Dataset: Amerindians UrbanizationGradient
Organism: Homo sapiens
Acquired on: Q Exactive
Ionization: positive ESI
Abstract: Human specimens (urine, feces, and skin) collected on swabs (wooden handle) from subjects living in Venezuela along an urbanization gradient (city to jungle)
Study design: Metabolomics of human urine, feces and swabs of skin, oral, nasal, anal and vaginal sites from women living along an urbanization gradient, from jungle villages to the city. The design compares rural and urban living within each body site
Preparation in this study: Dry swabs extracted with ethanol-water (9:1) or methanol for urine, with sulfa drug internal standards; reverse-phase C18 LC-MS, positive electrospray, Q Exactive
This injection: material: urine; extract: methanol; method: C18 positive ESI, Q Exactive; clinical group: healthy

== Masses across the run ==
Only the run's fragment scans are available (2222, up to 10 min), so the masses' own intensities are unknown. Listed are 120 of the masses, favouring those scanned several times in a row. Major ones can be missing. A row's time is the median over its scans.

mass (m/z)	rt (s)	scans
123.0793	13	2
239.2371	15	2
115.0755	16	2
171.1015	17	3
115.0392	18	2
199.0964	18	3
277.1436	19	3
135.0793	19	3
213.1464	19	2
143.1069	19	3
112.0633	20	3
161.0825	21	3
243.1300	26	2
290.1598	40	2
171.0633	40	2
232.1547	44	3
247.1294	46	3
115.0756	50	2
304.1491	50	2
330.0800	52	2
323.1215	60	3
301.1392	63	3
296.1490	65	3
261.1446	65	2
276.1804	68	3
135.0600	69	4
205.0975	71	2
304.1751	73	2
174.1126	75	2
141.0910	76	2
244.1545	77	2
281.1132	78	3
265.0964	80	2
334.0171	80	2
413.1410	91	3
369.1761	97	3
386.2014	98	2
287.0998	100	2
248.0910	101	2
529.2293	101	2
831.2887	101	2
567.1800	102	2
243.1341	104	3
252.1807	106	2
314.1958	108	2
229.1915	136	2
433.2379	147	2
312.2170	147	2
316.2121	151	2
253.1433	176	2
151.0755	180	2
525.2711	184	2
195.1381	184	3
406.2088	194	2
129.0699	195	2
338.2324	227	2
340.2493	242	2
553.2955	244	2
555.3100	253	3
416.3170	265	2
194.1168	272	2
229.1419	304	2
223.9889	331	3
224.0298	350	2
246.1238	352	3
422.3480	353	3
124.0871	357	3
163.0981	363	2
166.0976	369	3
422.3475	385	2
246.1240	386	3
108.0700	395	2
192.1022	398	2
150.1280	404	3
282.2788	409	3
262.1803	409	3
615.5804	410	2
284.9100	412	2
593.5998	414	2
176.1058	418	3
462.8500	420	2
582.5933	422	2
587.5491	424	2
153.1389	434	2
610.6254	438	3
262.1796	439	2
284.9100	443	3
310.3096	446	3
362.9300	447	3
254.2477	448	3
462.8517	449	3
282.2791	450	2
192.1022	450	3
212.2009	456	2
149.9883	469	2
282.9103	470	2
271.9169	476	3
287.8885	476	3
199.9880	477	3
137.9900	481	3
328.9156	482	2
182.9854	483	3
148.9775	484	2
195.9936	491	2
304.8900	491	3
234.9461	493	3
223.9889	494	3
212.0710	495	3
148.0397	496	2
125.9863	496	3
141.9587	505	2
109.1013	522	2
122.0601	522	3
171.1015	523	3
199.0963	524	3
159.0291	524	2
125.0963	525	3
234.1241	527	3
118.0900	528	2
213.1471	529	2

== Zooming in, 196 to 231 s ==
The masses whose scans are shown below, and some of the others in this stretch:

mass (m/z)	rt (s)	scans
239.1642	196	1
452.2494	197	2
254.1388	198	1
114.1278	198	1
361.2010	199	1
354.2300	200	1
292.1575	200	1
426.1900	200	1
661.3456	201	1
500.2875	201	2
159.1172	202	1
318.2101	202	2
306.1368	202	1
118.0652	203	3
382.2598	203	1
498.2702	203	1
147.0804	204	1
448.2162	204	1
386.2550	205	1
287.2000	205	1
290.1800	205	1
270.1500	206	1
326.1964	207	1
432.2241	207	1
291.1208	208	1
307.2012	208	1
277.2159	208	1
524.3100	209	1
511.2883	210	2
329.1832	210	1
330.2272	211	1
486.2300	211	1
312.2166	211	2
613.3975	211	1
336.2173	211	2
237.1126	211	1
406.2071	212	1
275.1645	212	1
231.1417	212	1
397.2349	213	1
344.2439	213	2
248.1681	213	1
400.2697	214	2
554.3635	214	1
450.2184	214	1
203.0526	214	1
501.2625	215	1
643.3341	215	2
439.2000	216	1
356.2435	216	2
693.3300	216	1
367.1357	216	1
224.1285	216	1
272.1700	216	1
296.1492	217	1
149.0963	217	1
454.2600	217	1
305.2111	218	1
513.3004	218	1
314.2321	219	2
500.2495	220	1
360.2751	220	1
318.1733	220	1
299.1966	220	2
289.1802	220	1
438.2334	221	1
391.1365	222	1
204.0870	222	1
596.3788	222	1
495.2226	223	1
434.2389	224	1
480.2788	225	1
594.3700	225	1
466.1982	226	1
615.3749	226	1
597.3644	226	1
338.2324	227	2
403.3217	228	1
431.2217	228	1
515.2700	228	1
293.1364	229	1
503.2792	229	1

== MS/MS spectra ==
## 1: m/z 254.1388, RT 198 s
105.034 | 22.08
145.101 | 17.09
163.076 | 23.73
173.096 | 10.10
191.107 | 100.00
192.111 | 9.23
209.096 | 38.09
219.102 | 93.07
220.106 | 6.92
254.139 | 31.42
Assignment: Likely Ibuprofen carboxy acid, CC(Cc1ccc(C(C)C(=O)O)cc1)C(=O)O (C13H16O4, [M+NH4]+).
Annotated peaks: 254.139 precursor; 219.102 C13H15O3+ (loss of H2O + NH3); 191.107 C12H15O2+ (loss of CH5NO2); 173.096 C12H13O+; 163.076 C10H11O2+ (loss of C3H9NO2); 145.101 C11H13+ (loss of C2H7NO4); 105.034 C7H5O+ (loss of C6H15NO3)
Chance of each structure for C13H16O4 [M+NH4]+: Ibuprofen carboxy acid, CC(Cc1ccc(C(C)C(=O)O)cc1)C(=O)O, p=0.75; not listed, p=0.25

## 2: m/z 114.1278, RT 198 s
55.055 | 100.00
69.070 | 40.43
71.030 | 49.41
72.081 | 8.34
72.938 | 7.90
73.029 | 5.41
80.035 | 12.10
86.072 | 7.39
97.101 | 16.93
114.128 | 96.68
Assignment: Composition C7H16N+; not identified further. Possibly formed in the source.
Annotated peaks: 114.128 precursor; 97.101 C7H13+ (loss of NH3); 72.081 C4H10N+ (loss of C3H6); 69.070 C5H9+ (loss of C2H7N); 55.055 C4H7+ (loss of C3H9N)

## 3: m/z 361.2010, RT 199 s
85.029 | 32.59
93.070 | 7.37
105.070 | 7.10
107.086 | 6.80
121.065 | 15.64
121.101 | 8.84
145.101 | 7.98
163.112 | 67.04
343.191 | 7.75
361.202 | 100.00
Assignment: Likely formula C21H28O5 ([M+H]+, ion C21H29O5+).
Annotated peaks: 361.202 precursor; 343.191 C21H27O4+ (loss of H2O); 163.112 C11H15O+ (loss of C10H14O4); 145.101 C11H13+; 121.101 C9H13+; 121.065 C8H9O+; 107.086 C8H11+; 105.070 C8H9+; 93.070 C7H9+; 85.029 C4H5O2+
Chance of each structure for C21H28O5 [M+H]+: Cortisone, CC12CCC(=O)C=C1CCC1C2C(=O)CC2(C)C1CCC2(O)C(=O)CO, p=0.33; CC12CCC(=O)C=C1CCC1C2C(=O)CC2(C)C(C(=O)CO)CCC12O, p=0.05; CC(=O)C1CCC2C3CCC4=CC(=O)C(O)(O)CC4(C)C3C(=O)CC12C, p=0.05; not listed, p=0.57

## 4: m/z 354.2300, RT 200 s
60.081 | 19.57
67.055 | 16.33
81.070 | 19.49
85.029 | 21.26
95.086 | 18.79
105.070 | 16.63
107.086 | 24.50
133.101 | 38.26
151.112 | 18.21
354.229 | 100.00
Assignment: Likely formula C19H31NO5 ([M+H]+, ion C19H32NO5+).
Annotated peaks: 354.229 precursor; 151.112 C10H15O+; 133.101 C10H13+; 107.086 C8H11+; 105.070 C8H9+; 95.086 C7H11+; 85.029 C4H5O2+; 81.070 C6H9+; 67.055 C5H7+; 60.081 C3H10N+
Chance of each structure for C19H31NO5 [M+H]+: CCC=CCC1C(=O)CCC1CC(=O)OC(CC(=O)[O-])C[N+](C)(C)C (in silico), p=0.18; not listed, p=0.82

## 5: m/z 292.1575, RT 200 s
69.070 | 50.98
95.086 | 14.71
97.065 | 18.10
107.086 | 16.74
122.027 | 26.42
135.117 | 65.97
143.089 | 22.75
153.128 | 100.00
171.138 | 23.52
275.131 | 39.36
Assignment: Likely formula C13H25NO4S ([M+H]+, ion C13H26NO4S+).
Annotated peaks: 275.131 C13H23O4S+ (loss of NH3); 171.138 C10H19O2+ (loss of C3H7NO2S); 153.128 C10H17O+ (loss of C3H9NO3S); 143.089 C8H15S+ (loss of C5H11NO4); 135.117 C10H15+; 122.027 C3H8NO2S+ (loss of C10H18O2); 107.086 C8H11+; 97.065 C6H9O+ (loss of C7H17NO3S); 95.086 C7H11+ (loss of C6H15NO4S); 69.070 C5H9+
Chance of each structure for C13H25NO4S [M+H]+: CCCCCCCC(CC(=O)O)SCC(N)C(=O)O (in silico), p=0.17; not listed, p=0.83

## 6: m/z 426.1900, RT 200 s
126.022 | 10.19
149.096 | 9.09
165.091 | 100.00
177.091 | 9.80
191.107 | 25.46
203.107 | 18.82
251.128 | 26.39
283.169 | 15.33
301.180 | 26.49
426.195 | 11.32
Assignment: Candidate ion formulas, none certain: C17H33NO9P+, score 0.40. Fragments with one fitting formula: 149.096 C10H13O+.

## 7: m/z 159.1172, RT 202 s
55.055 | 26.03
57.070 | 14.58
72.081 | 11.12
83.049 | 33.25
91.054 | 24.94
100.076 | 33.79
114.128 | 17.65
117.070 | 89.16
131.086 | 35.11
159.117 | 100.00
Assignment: Tentative composition C12H15+.
Annotated peaks: 159.117 precursor; 131.086 C10H11+ (loss of C2H4); 117.070 C9H9+ (loss of C3H6); 91.054 C7H7+ (loss of C5H8); 57.070 C4H9+ (loss of C8H6); 55.055 C4H7+ (loss of C8H8)

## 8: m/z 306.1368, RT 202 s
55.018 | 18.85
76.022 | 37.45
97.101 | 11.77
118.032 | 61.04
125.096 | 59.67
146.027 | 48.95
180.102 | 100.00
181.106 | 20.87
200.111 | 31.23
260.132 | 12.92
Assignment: Likely formula C13H23NO5S ([M+H]+, ion C13H24NO5S+). Likely class: Carboxylic acids and derivatives.
Annotated peaks: 260.132 C12H22NO3S+ (loss of CH2O2); 200.111 C10H18NOS+ (loss of C3H6O4); 180.102 C10H14NO2+; 146.027 C5H8NO2S+ (loss of C8H16O3); 125.096 C8H13O+ (loss of C5H11NO4S); 118.032 C4H8NOS+ (loss of C9H16O4); 97.101 C7H13+; 76.022 C2H6NS+; 55.018 C3H3O+

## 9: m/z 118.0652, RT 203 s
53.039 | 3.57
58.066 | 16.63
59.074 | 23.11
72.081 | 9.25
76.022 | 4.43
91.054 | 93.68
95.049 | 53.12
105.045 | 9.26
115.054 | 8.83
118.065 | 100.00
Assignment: Composition C8H8N+; not identified further.
Annotated peaks: 118.065 precursor; 91.054 C7H7+ (loss of HCN)

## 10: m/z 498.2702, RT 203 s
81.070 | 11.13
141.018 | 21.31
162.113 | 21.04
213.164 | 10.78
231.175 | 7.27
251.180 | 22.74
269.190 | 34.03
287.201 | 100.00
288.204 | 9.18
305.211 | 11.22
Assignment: Composition C25H40NO9+; not identified further.
Annotated peaks: 305.211 C19H29O3+ (loss of C6H11NO6); 287.201 C19H27O2+; 269.190 C19H25O+; 251.180 C19H23+; 231.175 C16H23O+; 213.164 C16H21+; 162.113 C7H16NO3+; 141.018 C6H5O4+; 81.070 C6H9+

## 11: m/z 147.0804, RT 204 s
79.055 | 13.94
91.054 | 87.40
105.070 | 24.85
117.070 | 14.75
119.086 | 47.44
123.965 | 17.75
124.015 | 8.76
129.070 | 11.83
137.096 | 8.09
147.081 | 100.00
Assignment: Composition C10H11O+; not identified further.
Annotated peaks: 147.081 precursor; 129.070 C10H9+ (loss of H2O); 119.086 C9H11+ (loss of CO); 117.070 C9H9+ (loss of CH2O); 105.070 C8H9+ (loss of C2H2O); 91.054 C7H7+ (loss of C3H4O); 79.055 C6H7+ (loss of C4H4O)

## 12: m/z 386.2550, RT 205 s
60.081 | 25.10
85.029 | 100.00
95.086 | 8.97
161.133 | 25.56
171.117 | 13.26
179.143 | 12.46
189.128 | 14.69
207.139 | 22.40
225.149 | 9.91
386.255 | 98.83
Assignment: Fragments are those of a acylcarnitine. Mass fits CAR 13:2;O2, C20H35NO6, as [M+H]+.
Annotated peaks: 386.255 precursor; 225.149 C13H21O3+ (loss of C7H15NO3); 207.139 C13H19O2+ (loss of C7H17NO4); 189.128 C13H17O+; 179.143 C12H19O+; 171.117 C13H15+; 161.133 C12H17+; 95.086 C7H11+; 85.029 C4H5O2+; 60.081 C3H10N+

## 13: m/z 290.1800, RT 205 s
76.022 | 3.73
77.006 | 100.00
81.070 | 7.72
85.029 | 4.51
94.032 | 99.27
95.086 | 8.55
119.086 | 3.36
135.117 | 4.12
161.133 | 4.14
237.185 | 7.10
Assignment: Tentative composition C14H28NO3S+.
Annotated peaks: 161.133 C12H17+; 135.117 C10H15+; 95.086 C7H11+ (loss of C7H17NO3S); 94.032 C2H8NOS+ (loss of C12H20O2); 85.029 C4H5O2+; 81.070 C6H9+; 77.006 C2H5OS+

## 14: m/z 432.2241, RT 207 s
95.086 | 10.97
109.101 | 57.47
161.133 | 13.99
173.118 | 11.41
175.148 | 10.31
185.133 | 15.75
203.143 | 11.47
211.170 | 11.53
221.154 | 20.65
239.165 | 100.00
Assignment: Composition C20H34NO9+; not identified further.
Annotated peaks: 239.165 C14H23O3+ (loss of C6H11NO6); 221.154 C14H21O2+; 211.170 C13H23O2+; 203.143 C14H19O+; 185.133 C14H17+; 175.148 C13H19+; 173.118 C9H17O3+; 161.133 C12H17+; 109.101 C8H13+; 95.086 C7H11+

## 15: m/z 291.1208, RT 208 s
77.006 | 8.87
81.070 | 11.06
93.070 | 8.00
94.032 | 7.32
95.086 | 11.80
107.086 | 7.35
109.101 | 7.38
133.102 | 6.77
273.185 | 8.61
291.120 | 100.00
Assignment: Composition C14H20NaO5+; not identified further. Another ion of the same compound would help confirm this.
Annotated peaks: 291.120 precursor; 133.102 C10H13+ (loss of C4H7NaO5); 109.101 C8H13+ (loss of C6H7NaO5); 107.086 C8H11+ (loss of C6H9NaO5); 95.086 C7H11+ (loss of C7H9NaO5); 93.070 C7H9+ (loss of C7H11NaO5); 81.070 C6H9+

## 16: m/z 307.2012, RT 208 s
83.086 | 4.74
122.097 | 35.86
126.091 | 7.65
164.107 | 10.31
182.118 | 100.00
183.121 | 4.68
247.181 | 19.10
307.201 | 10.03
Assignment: Tentative composition C17H27N2O3+.
Annotated peaks: 307.201 precursor; 247.181 C15H23N2O+ (loss of C2H4O2); 182.118 C10H16NO2+ (loss of C7H11NO); 164.107 C10H14NO+ (loss of C7H13NO2); 126.091 C7H12NO+ (loss of C10H15NO2); 122.097 C8H12N+ (loss of C9H15NO3); 83.086 C6H11+

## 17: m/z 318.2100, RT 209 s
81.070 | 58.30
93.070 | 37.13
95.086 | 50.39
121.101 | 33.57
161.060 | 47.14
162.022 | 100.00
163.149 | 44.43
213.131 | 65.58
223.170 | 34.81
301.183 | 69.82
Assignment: Tentative composition C16H32NO3S+.
Annotated peaks: 301.183 C16H29O3S+ (loss of NH3); 223.170 C14H23O2+; 213.131 C12H21OS+ (loss of C4H11NO2); 163.149 C12H19+; 162.022 C5H8NO3S+ (loss of C11H24); 121.101 C9H13+; 95.086 C7H11+; 93.070 C7H9+; 81.070 C6H9+

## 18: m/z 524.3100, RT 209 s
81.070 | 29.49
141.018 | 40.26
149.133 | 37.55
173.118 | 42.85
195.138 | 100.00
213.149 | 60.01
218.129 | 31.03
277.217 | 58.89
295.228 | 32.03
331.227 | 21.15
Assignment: Likely formula C24H42O11 ([M+NH4]+, ion C24H46NO11+).
Annotated peaks: 331.227 C21H31O3+; 295.228 C18H31O3+; 277.217 C18H29O2+; 218.129 C14H18O2+•; 213.149 C12H21O3+; 195.138 C12H19O2+; 173.118 C9H17O3+; 149.133 C11H17+; 141.018 C6H5O4+; 81.070 C6H9+

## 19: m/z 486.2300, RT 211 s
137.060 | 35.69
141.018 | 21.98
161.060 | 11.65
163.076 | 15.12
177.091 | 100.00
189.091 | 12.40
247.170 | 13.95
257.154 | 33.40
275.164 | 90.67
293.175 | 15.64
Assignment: Candidate ion formulas, none certain: C18H36N3O12+, score 0.59. Under C18H36N3O12+: assigned product ions: 293.175 C17H25O4+, 275.164 C17H23O3+, 257.154 C17H21O2+, 247.170 C16H23O2+, 189.091 C12H13O2+, 177.091 C11H13O2+, 163.076 C10H11O2+, 161.060 C10H9O2+, 141.018 C6H5O4+, 137.060 C8H9O2+.

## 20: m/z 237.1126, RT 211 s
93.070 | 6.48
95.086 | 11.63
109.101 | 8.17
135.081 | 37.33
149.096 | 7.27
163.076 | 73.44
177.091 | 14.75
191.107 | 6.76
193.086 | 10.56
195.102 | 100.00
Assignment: Composition C13H17O4+; not identified further.
Annotated peaks: 195.102 C11H15O3+ (loss of C2H2O); 193.086 C11H13O3+ (loss of C2H4O); 191.107 C12H15O2+ (loss of CH2O2); 177.091 C11H13O2+ (loss of C2H4O2); 163.076 C10H11O2+ (loss of C3H6O2); 149.096 C10H13O+ (loss of C3H4O3); 135.081 C9H11O+ (loss of C4H6O3); 109.101 C8H13+ (loss of C5H4O4); 95.086 C7H11+ (loss of C6H6O4); 93.070 C7H9+ (loss of C6H8O4)

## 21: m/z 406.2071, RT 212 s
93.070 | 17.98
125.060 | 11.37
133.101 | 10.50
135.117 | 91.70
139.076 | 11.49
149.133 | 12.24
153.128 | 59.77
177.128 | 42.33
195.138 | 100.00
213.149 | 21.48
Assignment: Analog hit: 2-[2-[(Z)-pent-2-enyl]-3-[3,4,5-trihydroxy-6-(hydroxymethyl)oxan-2-yl]oxycyclopentyl]acetic acid | CCC=CCC1C(CC(=O)O)CCC1OC1OC(CO)C(O)C(O)C1O | [M+NH4]+ | delta +13.9793 | +O -H2. So [M+NH4]+ of C18H28O9. Suggests CH2 oxidized to a carbonyl. The link is tentative.
Annotated peaks: 195.138 C12H19O2+; 177.128 C12H17O+; 153.128 C10H17O+; 149.133 C11H17+; 139.076 C8H11O2+; 135.117 C10H15+; 133.101 C10H13+; 125.060 C7H9O2+; 93.070 C7H9+

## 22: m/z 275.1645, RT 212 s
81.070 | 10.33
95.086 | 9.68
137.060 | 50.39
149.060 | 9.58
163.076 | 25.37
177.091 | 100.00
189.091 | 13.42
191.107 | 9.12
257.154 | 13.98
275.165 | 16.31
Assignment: Composition C17H23O3+; not identified further.
Annotated peaks: 275.165 precursor; 257.154 C17H21O2+ (loss of H2O); 191.107 C12H15O2+ (loss of C5H8O); 189.091 C12H13O2+ (loss of C5H10O); 177.091 C11H13O2+ (loss of C6H10O); 163.076 C10H11O2+ (loss of C7H12O); 149.060 C9H9O2+ (loss of C8H14O); 137.060 C8H9O2+ (loss of C9H14O); 95.086 C7H11+ (loss of C10H12O3); 81.070 C6H9+ (loss of C11H14O3)

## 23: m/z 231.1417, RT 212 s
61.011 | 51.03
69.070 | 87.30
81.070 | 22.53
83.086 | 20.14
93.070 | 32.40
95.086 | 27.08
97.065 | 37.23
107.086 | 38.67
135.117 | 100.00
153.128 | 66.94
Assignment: Composition C12H23O2S+; not identified further.
Annotated peaks: 153.128 C10H17O+ (loss of C2H6OS); 135.117 C10H15+; 107.086 C8H11+; 97.065 C6H9O+ (loss of C6H14OS); 95.086 C7H11+ (loss of C5H12O2S); 93.070 C7H9+; 83.086 C6H11+ (loss of C6H12O2S); 81.070 C6H9+ (loss of C6H14O2S); 69.070 C5H9+ (loss of C7H14O2S); 61.011 C2H5S+ (loss of C10H18O2)

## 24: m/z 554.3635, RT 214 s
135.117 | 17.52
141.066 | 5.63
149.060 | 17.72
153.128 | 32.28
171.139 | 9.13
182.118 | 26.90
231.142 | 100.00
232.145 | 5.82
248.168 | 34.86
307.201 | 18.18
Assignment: Fragments with one fitting formula: 171.139 C10H19O2+, 153.128 C10H17O+, 141.066 C6H9N2O2+, 135.117 C10H15+.

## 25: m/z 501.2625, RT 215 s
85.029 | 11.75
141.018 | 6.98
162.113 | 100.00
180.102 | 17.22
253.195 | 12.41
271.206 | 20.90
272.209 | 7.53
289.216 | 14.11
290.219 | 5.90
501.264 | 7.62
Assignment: Fragments with one fitting formula: 162.113 C7H16NO3+, 85.029 C4H5O2+.

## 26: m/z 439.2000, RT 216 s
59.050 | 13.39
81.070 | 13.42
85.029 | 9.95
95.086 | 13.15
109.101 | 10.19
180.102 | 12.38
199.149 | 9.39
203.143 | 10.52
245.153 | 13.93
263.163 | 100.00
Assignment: Fragments with one fitting formula: 109.101 C8H13+, 95.086 C7H11+, 85.029 C4H5O2+, 81.070 C6H9+, 59.050 C3H7O+.

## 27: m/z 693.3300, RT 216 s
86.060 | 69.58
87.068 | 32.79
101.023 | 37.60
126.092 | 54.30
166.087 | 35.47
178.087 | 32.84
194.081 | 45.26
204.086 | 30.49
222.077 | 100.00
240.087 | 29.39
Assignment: Fragments with one fitting formula: 126.092 C7H12NO+, 101.023 C4H5O3+, 86.060 C4H8NO+.

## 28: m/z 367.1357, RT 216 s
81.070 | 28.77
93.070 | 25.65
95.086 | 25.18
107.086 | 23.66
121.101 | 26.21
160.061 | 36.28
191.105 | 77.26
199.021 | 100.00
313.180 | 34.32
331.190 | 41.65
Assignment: Tentative composition C16H24NaO8+. A better scan would help confirm this.
Annotated peaks: 199.021 C6H8NaO6+ (loss of C10H16O2); 191.105 C10H16NaO2+ (loss of C6H8O6); 121.101 C9H13+; 107.086 C8H11+; 95.086 C7H11+; 93.070 C7H9+; 81.070 C6H9+

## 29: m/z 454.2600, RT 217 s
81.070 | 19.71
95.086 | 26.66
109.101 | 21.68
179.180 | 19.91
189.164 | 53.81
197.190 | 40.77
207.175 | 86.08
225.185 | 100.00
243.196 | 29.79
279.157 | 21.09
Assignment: Candidate ion formulas, none certain: C27H36NO5+, score 0.70. Under C27H36NO5+: fragments: 243.196 C14H27O3+, 225.185 C14H25O2+, 207.175 C14H23O+, 197.190 C13H25O+, 189.164 C14H21+, 179.180 C13H23+, 109.101 C8H13+, 95.086 C7H11+, 81.070 C6H9+.

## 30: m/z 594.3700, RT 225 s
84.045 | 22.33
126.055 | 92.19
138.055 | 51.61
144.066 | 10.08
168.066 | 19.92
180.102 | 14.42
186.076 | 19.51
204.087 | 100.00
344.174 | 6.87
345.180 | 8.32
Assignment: Fragments with one fitting formula: 144.066 C6H10NO3+, 138.055 C7H8NO2+, 126.055 C6H8NO2+, 84.045 C4H6NO+. Possible markers: 84.045 (glutamate or glutamine fragment).

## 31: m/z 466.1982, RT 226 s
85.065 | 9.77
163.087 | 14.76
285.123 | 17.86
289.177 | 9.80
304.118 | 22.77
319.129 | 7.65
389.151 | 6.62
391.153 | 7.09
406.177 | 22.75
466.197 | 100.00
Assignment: Likely formula C25H27N3O6 ([M+H]+, ion C25H28N3O6+).
Annotated peaks: 466.197 precursor; 406.177 C23H24N3O4+ (loss of C2H4O2); 389.151 C23H21N2O4+ (loss of C2H7NO2); 319.129 C16H19N2O5+ (loss of C9H9NO); 304.118 C16H18NO5+ (loss of C9H10N2O); 285.123 C16H17N2O3+ (loss of C9H11NO3); 163.087 C9H11N2O+; 85.065 C5H9O+
Chance of each structure for C25H27N3O6 [M+H]+: Uroerythrin, C=CC1=C(C)C(=O)N=C1C=c1[nH]c(=Cc2[nH]c(O)c(C)c2CCC(=O)O)c(CCC(=O)O)c1C, p=0.07; C=CC1=C(C)C(C=c2[nH]c(=Cc3[nH]c(O)c(C)c3CCC(=O)O)c(CCC(=O)O)c2C)=NC1=O, p=0.04; C=CC1=C(C)C(=Cc2[nH]c(C=C3NC(=O)C(C)=C3CCC(=O)O)c(CCC(=O)O)c2C)NC1=O, p=0.04; C=CC1=C(C)C(=O)NC1=Cc1[nH]c(C=C2NC(=O)C(C)=C2CCC(=O)O)c(CCC(=O)O)c1C, p=0.04; not listed, p=0.81

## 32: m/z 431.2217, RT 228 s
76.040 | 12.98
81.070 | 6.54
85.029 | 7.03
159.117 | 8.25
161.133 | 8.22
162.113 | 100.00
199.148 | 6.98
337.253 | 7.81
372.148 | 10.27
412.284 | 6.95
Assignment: Candidate ion formulas, none certain: C20H35N2O6S+, score 0.16. Mass differences fit C3H9N to 372.148. Fragments with one fitting formula: 162.113 C7H16NO3+, 161.133 C12H17+, 159.117 C12H15+, 85.029 C4H5O2+, 81.070 C6H9+, 76.040 C2H6NO2+.

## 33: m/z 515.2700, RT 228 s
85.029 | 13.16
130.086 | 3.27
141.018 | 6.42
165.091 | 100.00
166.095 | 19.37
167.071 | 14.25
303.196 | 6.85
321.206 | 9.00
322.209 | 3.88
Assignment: Tentative composition C25H40NO10+. The selected precursor is its M+1 isotope peak.

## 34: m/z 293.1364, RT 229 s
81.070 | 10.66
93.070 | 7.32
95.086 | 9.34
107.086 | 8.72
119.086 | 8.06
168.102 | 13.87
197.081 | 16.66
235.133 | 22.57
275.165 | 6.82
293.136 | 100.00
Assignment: Tentative composition C14H22NaO5+.
Annotated peaks: 293.136 precursor; 235.133 C14H19O3+; 197.081 C10H13O4+ (loss of C4H9NaO); 119.086 C9H11+ (loss of C5H11NaO5); 107.086 C8H11+ (loss of C6H11NaO5); 95.086 C7H11+ (loss of C7H11NaO5); 93.070 C7H9+; 81.070 C6H9+

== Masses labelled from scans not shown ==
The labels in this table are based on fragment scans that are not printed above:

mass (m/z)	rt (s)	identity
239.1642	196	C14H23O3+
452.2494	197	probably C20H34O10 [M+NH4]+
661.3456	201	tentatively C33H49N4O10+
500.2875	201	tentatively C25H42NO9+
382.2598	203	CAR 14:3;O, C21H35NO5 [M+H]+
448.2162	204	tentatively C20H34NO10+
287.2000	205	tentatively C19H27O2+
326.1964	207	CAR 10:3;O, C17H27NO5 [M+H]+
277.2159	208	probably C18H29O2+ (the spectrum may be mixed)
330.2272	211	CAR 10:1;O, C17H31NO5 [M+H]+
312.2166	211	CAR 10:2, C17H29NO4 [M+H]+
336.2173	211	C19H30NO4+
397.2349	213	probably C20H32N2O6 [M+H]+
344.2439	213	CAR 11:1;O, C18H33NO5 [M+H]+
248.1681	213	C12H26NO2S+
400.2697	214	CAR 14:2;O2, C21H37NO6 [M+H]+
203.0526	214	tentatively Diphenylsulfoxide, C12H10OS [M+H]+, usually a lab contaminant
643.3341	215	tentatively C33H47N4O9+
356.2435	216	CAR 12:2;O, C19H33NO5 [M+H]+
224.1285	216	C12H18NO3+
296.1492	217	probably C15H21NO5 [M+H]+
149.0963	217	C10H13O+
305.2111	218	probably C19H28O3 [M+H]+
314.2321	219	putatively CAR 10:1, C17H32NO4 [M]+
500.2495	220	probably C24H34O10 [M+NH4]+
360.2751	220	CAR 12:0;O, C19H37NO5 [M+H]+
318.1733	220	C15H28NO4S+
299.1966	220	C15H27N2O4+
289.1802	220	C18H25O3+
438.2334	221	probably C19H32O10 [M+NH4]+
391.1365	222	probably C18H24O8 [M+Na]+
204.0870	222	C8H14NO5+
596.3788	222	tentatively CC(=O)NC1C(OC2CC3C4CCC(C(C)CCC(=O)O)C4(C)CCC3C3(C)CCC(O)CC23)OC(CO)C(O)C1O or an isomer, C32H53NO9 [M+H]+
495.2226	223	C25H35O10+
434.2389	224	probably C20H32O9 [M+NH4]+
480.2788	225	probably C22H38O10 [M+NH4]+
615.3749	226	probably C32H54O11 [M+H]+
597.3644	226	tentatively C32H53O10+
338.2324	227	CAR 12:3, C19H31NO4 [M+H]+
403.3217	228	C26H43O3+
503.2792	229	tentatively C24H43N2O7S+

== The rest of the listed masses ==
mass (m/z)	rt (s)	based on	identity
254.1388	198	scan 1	likely Ibuprofen carboxy acid, C13H16O4 [M+NH4]+
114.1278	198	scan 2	C7H16N+
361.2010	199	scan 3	probably C21H28O5 [M+H]+
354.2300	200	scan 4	probably C19H31NO5 [M+H]+
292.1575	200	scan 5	probably C13H25NO4S [M+H]+
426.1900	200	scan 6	unassigned
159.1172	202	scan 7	tentatively C12H15+
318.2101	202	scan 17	tentatively C16H32NO3S+
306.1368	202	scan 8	probably C13H23NO5S [M+H]+
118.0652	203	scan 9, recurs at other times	C8H8N+ (perhaps background, or a peak's tail)
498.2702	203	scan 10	C25H40NO9+
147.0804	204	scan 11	C10H11O+
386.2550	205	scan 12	CAR 13:2;O2, C20H35NO6 [M+H]+
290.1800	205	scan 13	tentatively C14H28NO3S+
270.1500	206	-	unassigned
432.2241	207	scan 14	C20H34NO9+
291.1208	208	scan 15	probably C14H20NaO5+
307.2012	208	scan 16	tentatively C17H27N2O3+
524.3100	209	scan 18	probably C24H42O11 [M+NH4]+
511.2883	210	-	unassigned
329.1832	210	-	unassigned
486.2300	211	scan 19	unassigned
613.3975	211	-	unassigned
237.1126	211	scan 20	C13H17O4+
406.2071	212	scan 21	probably C18H28O9 [M+NH4]+
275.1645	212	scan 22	C17H23O3+
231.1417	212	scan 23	C12H23O2S+
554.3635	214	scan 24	unassigned
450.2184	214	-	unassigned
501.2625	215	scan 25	unassigned
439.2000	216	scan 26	unassigned
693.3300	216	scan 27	unassigned
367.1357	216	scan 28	tentatively C16H24NaO8+
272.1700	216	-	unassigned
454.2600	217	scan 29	unassigned
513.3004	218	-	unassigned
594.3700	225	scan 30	unassigned
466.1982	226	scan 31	probably C25H27N3O6 [M+H]+
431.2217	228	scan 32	unassigned
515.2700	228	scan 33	perhaps an isotope peak of C25H40NO10+
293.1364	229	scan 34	tentatively C14H22NaO5+